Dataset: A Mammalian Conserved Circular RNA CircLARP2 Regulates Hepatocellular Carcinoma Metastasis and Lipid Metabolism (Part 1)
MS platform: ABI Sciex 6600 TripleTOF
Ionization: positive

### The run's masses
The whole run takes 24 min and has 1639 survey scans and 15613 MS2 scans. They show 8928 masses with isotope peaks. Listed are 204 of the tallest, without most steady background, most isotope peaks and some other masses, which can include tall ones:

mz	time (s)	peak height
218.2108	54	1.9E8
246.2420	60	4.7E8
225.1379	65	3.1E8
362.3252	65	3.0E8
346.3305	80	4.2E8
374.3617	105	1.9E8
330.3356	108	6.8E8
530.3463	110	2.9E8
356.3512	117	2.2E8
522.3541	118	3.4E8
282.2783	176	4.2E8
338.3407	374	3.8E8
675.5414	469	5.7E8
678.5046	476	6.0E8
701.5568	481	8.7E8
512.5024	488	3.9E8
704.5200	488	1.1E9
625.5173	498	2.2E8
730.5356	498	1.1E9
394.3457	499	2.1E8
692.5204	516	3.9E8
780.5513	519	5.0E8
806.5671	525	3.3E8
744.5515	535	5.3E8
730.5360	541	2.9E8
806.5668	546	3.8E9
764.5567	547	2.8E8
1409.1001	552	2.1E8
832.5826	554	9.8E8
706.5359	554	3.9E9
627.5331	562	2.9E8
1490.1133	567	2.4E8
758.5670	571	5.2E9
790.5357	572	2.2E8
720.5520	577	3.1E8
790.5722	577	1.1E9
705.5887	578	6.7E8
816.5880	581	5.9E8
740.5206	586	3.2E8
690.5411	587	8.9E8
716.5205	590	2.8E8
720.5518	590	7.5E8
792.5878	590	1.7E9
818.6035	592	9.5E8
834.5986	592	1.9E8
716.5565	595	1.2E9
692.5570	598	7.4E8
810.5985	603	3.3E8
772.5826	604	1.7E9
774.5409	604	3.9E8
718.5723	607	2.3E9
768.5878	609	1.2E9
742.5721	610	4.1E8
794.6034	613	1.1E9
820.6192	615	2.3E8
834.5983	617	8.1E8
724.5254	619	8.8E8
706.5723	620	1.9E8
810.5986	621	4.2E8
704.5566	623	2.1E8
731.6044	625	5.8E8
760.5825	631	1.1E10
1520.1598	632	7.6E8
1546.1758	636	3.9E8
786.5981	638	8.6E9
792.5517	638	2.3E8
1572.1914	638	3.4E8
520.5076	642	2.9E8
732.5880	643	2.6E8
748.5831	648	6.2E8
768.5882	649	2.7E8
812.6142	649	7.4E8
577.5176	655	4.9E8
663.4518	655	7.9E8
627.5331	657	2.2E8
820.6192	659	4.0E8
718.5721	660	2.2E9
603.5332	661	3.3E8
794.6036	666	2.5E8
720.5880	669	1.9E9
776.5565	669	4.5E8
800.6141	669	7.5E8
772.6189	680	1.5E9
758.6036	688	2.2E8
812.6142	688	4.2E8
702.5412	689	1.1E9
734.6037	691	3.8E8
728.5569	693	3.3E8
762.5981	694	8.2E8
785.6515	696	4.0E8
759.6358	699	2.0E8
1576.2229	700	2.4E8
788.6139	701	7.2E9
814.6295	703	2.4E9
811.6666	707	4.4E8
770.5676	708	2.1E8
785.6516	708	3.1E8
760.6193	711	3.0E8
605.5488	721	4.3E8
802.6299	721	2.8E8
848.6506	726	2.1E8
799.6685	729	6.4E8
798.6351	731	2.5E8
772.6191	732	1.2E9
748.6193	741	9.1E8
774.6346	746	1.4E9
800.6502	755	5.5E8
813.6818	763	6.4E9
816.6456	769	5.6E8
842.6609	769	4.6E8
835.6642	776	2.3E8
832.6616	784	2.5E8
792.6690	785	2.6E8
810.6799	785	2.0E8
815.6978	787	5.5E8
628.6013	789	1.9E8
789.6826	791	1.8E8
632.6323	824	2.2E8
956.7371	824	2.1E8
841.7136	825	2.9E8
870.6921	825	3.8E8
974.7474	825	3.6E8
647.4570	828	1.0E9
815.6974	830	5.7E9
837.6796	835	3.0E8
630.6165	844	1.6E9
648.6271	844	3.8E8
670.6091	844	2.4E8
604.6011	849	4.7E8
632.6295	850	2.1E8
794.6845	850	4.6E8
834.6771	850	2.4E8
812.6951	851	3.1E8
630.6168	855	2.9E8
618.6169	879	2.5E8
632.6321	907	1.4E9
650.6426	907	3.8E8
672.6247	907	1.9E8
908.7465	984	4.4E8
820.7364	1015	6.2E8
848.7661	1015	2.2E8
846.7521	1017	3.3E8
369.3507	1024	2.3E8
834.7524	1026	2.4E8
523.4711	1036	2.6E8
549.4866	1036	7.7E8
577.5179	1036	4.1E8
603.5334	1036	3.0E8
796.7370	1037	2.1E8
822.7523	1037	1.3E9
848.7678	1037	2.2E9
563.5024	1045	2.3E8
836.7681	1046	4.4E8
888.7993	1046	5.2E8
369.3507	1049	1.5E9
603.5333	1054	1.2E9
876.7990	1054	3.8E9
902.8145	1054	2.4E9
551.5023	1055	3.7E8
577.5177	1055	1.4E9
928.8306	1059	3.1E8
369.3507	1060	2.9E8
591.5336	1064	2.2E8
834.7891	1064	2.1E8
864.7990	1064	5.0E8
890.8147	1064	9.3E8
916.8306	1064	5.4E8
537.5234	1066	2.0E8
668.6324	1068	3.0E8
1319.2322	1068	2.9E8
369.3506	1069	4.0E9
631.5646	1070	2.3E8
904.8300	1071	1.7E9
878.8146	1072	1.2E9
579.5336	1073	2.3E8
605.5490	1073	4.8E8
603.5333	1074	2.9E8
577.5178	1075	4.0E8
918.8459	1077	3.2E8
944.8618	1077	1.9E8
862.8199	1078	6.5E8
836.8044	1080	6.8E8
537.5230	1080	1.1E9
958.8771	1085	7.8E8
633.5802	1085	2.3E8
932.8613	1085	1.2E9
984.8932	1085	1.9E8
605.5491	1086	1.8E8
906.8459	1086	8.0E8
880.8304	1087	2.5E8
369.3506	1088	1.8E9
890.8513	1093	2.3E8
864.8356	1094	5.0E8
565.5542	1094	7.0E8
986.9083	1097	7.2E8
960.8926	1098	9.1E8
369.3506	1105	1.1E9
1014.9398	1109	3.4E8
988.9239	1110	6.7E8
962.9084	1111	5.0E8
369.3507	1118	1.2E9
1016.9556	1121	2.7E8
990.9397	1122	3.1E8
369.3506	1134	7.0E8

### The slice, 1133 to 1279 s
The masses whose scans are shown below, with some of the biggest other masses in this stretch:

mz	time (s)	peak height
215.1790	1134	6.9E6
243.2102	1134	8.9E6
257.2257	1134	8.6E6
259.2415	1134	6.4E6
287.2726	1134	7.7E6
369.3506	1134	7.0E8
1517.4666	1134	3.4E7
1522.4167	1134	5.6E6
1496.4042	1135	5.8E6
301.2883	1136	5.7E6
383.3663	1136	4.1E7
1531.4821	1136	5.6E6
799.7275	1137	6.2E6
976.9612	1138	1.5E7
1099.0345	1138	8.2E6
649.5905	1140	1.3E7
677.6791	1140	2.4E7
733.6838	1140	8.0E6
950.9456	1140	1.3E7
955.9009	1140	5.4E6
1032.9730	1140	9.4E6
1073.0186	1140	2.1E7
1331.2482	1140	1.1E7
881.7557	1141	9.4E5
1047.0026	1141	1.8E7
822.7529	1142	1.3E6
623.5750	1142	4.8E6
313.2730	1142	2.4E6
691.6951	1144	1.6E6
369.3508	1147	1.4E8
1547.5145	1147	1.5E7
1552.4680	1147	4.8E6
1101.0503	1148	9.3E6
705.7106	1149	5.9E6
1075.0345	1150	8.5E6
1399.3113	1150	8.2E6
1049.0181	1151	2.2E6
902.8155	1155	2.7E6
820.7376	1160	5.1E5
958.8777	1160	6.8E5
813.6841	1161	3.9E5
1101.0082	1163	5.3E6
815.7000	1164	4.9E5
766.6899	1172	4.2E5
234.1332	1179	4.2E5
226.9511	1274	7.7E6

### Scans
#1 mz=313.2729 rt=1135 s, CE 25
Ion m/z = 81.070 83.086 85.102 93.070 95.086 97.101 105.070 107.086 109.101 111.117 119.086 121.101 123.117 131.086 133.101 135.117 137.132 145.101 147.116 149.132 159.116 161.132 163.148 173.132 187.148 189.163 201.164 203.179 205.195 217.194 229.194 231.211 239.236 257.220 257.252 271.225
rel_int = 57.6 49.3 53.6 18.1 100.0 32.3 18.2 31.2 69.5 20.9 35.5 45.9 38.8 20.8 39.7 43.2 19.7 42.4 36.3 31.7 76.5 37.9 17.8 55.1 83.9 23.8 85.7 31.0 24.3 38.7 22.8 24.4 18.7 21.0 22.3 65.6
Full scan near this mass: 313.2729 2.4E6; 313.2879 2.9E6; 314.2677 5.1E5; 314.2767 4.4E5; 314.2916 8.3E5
Best ion formula, uncertain: C19H37O3+. (p = 0.82) The spectrum may be mixed.
Assigned peaks: 81.070 C6H9+ | 83.086 C6H11+ | 85.102 C6H13+ | 93.070 C7H9+ | 95.086 C7H11+ | 97.101 C7H13+ | 105.070 C8H9+ | 107.086 C8H11+ | 109.101 C8H13+ | 111.117 C8H15+ | 119.086 C9H11+ | 121.101 C9H13+ | 123.117 C9H15+ | 131.086 C10H11+ | 133.101 C10H13+ | 135.117 C10H15+ | 137.132 C10H17+ | 145.101 C11H13+ | 147.116 C11H15+ | 149.132 C11H17+ | 159.116 C12H15+ | 161.132 C12H17+ | 163.148 C12H19+ | 217.194 C16H25+ | 231.211 C17H27+

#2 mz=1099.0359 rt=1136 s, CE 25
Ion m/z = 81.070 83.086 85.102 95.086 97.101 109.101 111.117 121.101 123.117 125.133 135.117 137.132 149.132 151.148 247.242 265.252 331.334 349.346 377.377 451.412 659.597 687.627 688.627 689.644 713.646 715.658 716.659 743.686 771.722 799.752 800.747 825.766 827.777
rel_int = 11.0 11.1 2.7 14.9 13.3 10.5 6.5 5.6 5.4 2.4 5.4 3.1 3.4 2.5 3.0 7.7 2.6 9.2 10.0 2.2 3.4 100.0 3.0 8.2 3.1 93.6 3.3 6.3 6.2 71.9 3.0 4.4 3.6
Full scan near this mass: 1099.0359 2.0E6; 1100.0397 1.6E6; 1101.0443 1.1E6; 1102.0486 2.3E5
Ion C71H136NO6+, likely [M+NH4]+ of C71H132O6; structure open. (p = 0.87).
Assigned peaks: 81.070 C6H9+ | 83.086 C6H11+ | 95.086 C7H11+ | 97.101 C7H13+ | 109.101 C8H13+ | 111.117 C8H15+ | 121.101 C9H13+ | 123.117 C9H15+ | 135.117 C10H15+ | 265.252 C18H33O+ | 349.346 C24H45O+ | 377.377 C26H49O+ | 687.627 C45H83O4+ | 689.644 C45H85O4+ | 715.658 C47H87O4+ | 771.722 C51H95O4+ | 799.752 C53H99O4+

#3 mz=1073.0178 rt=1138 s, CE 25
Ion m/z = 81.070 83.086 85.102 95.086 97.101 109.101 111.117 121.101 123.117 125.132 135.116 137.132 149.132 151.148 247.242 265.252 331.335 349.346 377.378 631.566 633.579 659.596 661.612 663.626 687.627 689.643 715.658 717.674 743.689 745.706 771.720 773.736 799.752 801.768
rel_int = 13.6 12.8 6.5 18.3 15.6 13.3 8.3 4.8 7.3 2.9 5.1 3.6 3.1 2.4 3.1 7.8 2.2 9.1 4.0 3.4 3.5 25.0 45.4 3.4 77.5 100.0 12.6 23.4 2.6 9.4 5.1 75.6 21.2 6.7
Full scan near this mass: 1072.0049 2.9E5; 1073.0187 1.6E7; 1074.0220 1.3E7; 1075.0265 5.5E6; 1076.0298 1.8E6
Best ion formula, uncertain: C69H134NO6+.
Assigned peaks: 81.070 C6H9+ | 83.086 C6H11+ | 85.102 C6H13+ | 95.086 C7H11+ | 97.101 C7H13+ | 109.101 C8H13+ | 111.117 C8H15+ | 121.101 C9H13+ | 123.117 C9H15+ | 135.116 C10H15+ | 265.252 C18H33O+ | 349.346 C24H45O+ | 659.596 C43H79O4+ | 661.612 C43H81O4+ | 687.627 C45H83O4+ | 689.643 C45H85O4+ | 717.674 C47H89O4+ | 745.706 C49H93O4+ | 773.736 C51H97O4+ | 799.752 C53H99O4+ | 801.768 C53H101O4+

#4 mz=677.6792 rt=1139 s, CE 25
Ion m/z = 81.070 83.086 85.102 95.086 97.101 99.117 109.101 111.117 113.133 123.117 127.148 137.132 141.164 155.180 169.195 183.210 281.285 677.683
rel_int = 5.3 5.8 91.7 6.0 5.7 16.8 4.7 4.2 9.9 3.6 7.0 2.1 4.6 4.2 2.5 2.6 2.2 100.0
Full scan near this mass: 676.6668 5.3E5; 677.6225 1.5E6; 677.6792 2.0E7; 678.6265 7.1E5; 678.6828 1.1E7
The ion is best explained as C45H89O3+.
Assigned peaks: 81.070 C6H9+ | 83.086 C6H11+ | 85.102 C6H13+ | 95.086 C7H11+ | 97.101 C7H13+ | 99.117 C7H15+ | 109.101 C8H13+ | 111.117 C8H15+ | 113.133 C8H17+ | 127.148 C9H19+ | 141.164 C10H21+ | 155.180 C11H23+ | 677.683 C45H89O3+ precursor

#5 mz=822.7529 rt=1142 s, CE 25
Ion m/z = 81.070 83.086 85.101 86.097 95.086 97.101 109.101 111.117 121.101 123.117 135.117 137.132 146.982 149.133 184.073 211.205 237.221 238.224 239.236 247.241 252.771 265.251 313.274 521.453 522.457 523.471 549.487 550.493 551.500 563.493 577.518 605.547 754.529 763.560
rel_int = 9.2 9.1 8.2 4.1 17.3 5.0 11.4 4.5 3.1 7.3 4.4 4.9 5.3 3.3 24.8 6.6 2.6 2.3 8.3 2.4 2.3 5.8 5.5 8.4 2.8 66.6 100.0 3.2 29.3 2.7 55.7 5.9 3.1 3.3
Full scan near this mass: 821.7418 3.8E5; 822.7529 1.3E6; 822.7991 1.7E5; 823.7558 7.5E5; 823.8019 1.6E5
Level 3: TG 48:1 | C51H96O6 | [M+NH4]+.
Assigned peaks: 81.070 C6H9+ | 83.086 C6H11+ | 85.101 C6H13+ | 95.086 C7H11+ | 97.101 C7H13+ | 109.101 C8H13+ | 111.117 C8H15+ | 123.117 C9H15+ | 135.117 C10H15+ | 137.132 C10H17+ | 211.205 C14H27O+ | 239.236 C16H31O+ | 313.274 C19H37O3+ | 523.471 C33H63O4+ | 549.487 C35H65O4+ | 577.518 C37H69O4+

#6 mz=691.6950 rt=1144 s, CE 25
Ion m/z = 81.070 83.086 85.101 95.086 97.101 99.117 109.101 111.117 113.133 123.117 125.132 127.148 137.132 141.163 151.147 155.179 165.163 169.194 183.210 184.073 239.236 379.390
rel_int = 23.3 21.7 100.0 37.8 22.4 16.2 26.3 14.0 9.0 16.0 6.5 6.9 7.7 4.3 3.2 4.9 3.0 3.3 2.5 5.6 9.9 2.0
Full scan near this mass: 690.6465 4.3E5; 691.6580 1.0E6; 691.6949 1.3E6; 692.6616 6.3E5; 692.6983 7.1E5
Formula only (level 4): ion C46H91O3+; adduct uncertain.
Assigned peaks: 81.070 C6H9+ | 83.086 C6H11+ | 85.101 C6H13+ | 95.086 C7H11+ | 97.101 C7H13+ | 99.117 C7H15+ | 109.101 C8H13+ | 111.117 C8H15+ | 113.133 C8H17+ | 123.117 C9H15+ | 125.132 C9H17+ | 127.148 C9H19+ | 137.132 C10H17+ | 141.163 C10H21+ | 155.179 C11H23+ | 239.236 C16H31O+

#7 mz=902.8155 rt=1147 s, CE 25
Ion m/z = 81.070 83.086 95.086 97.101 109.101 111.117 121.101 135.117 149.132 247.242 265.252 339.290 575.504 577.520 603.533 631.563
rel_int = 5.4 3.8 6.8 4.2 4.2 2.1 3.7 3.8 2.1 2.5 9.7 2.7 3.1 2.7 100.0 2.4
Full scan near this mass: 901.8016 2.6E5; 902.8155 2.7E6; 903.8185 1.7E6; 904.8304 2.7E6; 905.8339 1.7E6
Lipid: TG 54:3 (C57H104O6, [M+NH4]+).
Assigned peaks: 81.070 C6H9+ | 95.086 C7H11+ | 97.101 C7H13+ | 109.101 C8H13+ | 265.252 C18H33O+ | 603.533 C39H71O4+

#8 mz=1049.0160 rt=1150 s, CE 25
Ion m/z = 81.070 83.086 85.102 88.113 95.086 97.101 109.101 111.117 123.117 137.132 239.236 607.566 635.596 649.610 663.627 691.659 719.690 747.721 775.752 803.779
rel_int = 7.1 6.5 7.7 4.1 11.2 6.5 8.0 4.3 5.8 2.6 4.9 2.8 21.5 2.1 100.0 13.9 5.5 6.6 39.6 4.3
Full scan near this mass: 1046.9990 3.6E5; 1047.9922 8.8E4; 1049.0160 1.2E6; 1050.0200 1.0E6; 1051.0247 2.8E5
Best ion formula, uncertain: C67H134NO6+.
Assigned peaks: 81.070 C6H9+ | 83.086 C6H11+ | 85.102 C6H13+ | 95.086 C7H11+ | 97.101 C7H13+ | 109.101 C8H13+ | 111.117 C8H15+ | 123.117 C9H15+ | 239.236 C16H31O+ | 635.596 C41H79O4+ | 663.627 C43H83O4+ | 691.659 C45H87O4+ | 719.690 C47H91O4+ | 747.721 C49H95O4+

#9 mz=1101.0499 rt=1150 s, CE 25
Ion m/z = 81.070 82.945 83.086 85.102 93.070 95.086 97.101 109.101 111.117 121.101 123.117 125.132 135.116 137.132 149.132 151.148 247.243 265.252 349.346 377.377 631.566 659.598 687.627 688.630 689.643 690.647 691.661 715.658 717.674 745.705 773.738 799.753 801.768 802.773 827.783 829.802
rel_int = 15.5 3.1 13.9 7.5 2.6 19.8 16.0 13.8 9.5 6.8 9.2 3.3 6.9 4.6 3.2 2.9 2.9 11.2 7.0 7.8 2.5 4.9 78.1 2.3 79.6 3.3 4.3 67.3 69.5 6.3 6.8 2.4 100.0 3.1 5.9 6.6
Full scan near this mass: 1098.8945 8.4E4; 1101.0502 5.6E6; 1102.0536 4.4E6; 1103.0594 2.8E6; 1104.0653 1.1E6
Best ion formula, uncertain: C71H138NO6+.
Assigned peaks: 81.070 C6H9+ | 83.086 C6H11+ | 85.102 C6H13+ | 95.086 C7H11+ | 97.101 C7H13+ | 109.101 C8H13+ | 111.117 C8H15+ | 121.101 C9H13+ | 123.117 C9H15+ | 135.116 C10H15+ | 137.132 C10H17+ | 265.252 C18H33O+ | 349.346 C24H45O+ | 659.598 C43H79O4+ | 687.627 C45H83O4+ | 689.643 C45H85O4+ | 691.661 C45H87O4+ | 715.658 C47H87O4+ | 717.674 C47H89O4+ | 773.738 C51H97O4+ | 801.768 C53H101O4+ | 827.783 C55H103O4+ | 829.802 C55H105O4+

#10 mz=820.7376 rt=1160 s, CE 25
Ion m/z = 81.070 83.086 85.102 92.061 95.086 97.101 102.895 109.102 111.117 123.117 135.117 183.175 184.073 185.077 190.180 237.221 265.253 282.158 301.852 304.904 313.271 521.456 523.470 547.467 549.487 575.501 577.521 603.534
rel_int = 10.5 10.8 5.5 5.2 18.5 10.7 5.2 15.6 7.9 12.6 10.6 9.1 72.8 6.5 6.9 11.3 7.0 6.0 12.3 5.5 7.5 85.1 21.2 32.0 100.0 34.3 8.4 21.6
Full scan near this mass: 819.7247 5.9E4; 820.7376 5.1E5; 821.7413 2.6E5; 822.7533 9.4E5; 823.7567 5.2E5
Level 3: TG 48:2 | C51H94O6 | [M+NH4]+. Sum composition; the individual chains are not resolved.
Assigned peaks: 81.070 C6H9+ | 83.086 C6H11+ | 85.102 C6H13+ | 95.086 C7H11+ | 97.101 C7H13+ | 109.102 C8H13+ | 111.117 C8H15+ | 123.117 C9H15+ | 135.117 C10H15+ | 183.175 C12H23O+ | 190.180 C10H24NO2+ | 237.221 C16H29O+ | 265.253 C18H33O+ | 521.456 C33H61O4+ | 549.487 C35H65O4+ | 577.521 C37H69O4+ | 603.534 C39H71O4+

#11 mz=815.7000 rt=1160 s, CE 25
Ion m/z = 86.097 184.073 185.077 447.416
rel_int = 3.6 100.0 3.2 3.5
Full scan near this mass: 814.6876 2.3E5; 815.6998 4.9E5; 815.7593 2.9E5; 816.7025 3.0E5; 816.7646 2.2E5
SM 42:1;O2, C47H95N2O6P, [M+H]+; sphingomyelin by its class-specific fragments.
Assigned peaks: 184.073 C5H15NO4P+

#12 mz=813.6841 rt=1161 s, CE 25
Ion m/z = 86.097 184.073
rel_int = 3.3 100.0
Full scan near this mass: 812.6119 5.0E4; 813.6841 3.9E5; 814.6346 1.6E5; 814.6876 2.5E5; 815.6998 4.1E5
Lipid: SM 42:2;O2 (C47H93N2O6P, [M+H]+).
Assigned peaks: 184.073 C5H15NO4P+

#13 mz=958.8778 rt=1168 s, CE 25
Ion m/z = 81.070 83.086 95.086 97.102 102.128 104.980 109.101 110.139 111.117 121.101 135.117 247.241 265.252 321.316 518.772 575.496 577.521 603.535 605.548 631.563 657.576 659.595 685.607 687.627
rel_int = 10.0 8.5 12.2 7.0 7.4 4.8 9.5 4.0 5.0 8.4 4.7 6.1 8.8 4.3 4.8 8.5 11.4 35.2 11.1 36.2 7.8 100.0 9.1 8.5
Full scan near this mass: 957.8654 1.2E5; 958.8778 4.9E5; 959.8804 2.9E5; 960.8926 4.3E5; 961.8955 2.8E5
[M+NH4]+ of TG 58:3, C61H112O6 (rule-based lipid annotation).
Assigned peaks: 81.070 C6H9+ | 83.086 C6H11+ | 95.086 C7H11+ | 97.102 C7H13+ | 102.128 C6H16N+ | 109.101 C8H13+ | 111.117 C8H15+ | 121.101 C9H13+ | 135.117 C10H15+ | 247.241 C18H31+ | 265.252 C18H33O+ | 321.316 C22H41O+ | 577.521 C37H69O4+ | 603.535 C39H71O4+

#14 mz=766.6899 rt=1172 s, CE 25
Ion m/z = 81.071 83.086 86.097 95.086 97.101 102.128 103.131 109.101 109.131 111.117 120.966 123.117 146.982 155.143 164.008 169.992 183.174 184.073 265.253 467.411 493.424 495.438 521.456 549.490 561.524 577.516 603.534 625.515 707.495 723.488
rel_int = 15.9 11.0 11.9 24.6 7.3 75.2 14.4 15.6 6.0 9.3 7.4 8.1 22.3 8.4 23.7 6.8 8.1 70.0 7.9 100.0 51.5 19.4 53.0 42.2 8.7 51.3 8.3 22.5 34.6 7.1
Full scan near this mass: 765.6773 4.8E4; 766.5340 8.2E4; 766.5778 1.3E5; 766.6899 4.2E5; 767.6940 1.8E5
Formula only (level 4): ion C47H92NO6+; adduct uncertain.
Assigned peaks: 81.071 C6H9+ | 83.086 C6H11+ | 86.097 C5H12N+ | 95.086 C7H11+ | 97.101 C7H13+ | 102.128 C6H16N+ | 109.101 C8H13+ | 111.117 C8H15+ | 123.117 C9H15+ | 155.143 C10H19O+ | 183.174 C12H23O+ | 265.253 C18H33O+ | 521.456 C33H61O4+ | 561.524 C37H69O3+

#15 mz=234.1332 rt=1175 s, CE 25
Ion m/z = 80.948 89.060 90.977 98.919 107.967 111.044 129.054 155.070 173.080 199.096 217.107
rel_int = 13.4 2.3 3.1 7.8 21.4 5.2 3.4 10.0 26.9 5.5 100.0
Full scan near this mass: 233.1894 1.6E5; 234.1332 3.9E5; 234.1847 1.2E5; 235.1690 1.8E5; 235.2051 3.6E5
Ion formula C10H20NO5+; adduct and structure open. (p = 1.00).
Assigned peaks: 111.044 C6H7O2+ | 155.070 C8H11O3+ | 173.080 C8H13O4+ (loss of C2H7NO) | 199.096 C10H15O4+ (loss of H2O + NH3) | 217.107 C10H17O5+ (loss of NH3)

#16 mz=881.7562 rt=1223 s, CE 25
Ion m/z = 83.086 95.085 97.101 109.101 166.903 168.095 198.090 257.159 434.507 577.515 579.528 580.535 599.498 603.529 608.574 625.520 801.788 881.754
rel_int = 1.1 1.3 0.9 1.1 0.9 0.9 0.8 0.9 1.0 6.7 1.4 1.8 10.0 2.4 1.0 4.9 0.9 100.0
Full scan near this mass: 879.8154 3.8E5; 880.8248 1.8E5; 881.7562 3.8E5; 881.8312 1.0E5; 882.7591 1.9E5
Ion formula C55H102NaO6+; adduct and structure open. This ion alone may not settle the call.

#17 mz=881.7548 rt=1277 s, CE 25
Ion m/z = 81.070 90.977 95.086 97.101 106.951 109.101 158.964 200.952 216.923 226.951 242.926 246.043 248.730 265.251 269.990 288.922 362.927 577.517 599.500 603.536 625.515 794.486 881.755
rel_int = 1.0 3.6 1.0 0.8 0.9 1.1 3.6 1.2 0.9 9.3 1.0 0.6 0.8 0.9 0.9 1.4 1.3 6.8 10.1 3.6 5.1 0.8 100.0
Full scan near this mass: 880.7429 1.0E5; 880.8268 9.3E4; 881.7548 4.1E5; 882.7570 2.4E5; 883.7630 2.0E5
Ion C55H102NaO6+, likely [M+Na]+ of C55H102O6; structure open.

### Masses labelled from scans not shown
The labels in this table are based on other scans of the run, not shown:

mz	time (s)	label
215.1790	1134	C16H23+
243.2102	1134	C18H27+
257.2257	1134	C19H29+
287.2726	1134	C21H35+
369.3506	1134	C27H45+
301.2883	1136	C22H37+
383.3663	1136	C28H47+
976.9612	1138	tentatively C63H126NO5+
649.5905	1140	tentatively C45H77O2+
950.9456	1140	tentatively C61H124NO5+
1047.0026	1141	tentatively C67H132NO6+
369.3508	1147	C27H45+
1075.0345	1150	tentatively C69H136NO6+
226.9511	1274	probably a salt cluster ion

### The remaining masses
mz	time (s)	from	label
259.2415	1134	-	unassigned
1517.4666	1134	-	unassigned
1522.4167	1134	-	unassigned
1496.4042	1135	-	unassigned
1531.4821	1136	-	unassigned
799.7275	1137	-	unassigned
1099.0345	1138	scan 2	probably C71H132O6 [M+NH4]+
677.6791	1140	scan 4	C45H89O3+
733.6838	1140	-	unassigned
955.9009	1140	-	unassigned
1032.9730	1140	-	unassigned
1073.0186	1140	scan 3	tentatively C69H134NO6+
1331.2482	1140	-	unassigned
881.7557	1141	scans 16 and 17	probably C55H102O6 [M+Na]+
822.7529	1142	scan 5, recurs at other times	TG 48:1, C51H96O6 [M+NH4]+ (perhaps background, or a peak's tail)
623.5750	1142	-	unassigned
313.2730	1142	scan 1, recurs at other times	tentatively C19H37O3+ (the spectrum may be mixed) (perhaps background, or a peak's tail)
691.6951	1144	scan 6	C46H91O3+
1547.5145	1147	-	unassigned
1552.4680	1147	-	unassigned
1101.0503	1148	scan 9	tentatively C71H138NO6+
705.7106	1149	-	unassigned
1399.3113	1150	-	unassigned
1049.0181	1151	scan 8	tentatively C67H134NO6+
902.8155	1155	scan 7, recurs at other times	TG 54:3, C57H104O6 [M+NH4]+ (perhaps background, or a peak's tail)
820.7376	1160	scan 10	TG 48:2, C51H94O6 [M+NH4]+
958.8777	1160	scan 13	TG 58:3, C61H112O6 [M+NH4]+
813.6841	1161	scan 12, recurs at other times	SM 42:2;O2, C47H93N2O6P [M+H]+ (perhaps background, or a peak's tail)
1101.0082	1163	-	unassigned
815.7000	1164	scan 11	SM 42:1;O2, C47H95N2O6P [M+H]+
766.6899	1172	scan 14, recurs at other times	C47H92NO6+ (perhaps background, or a peak's tail)
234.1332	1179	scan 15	C10H20NO5+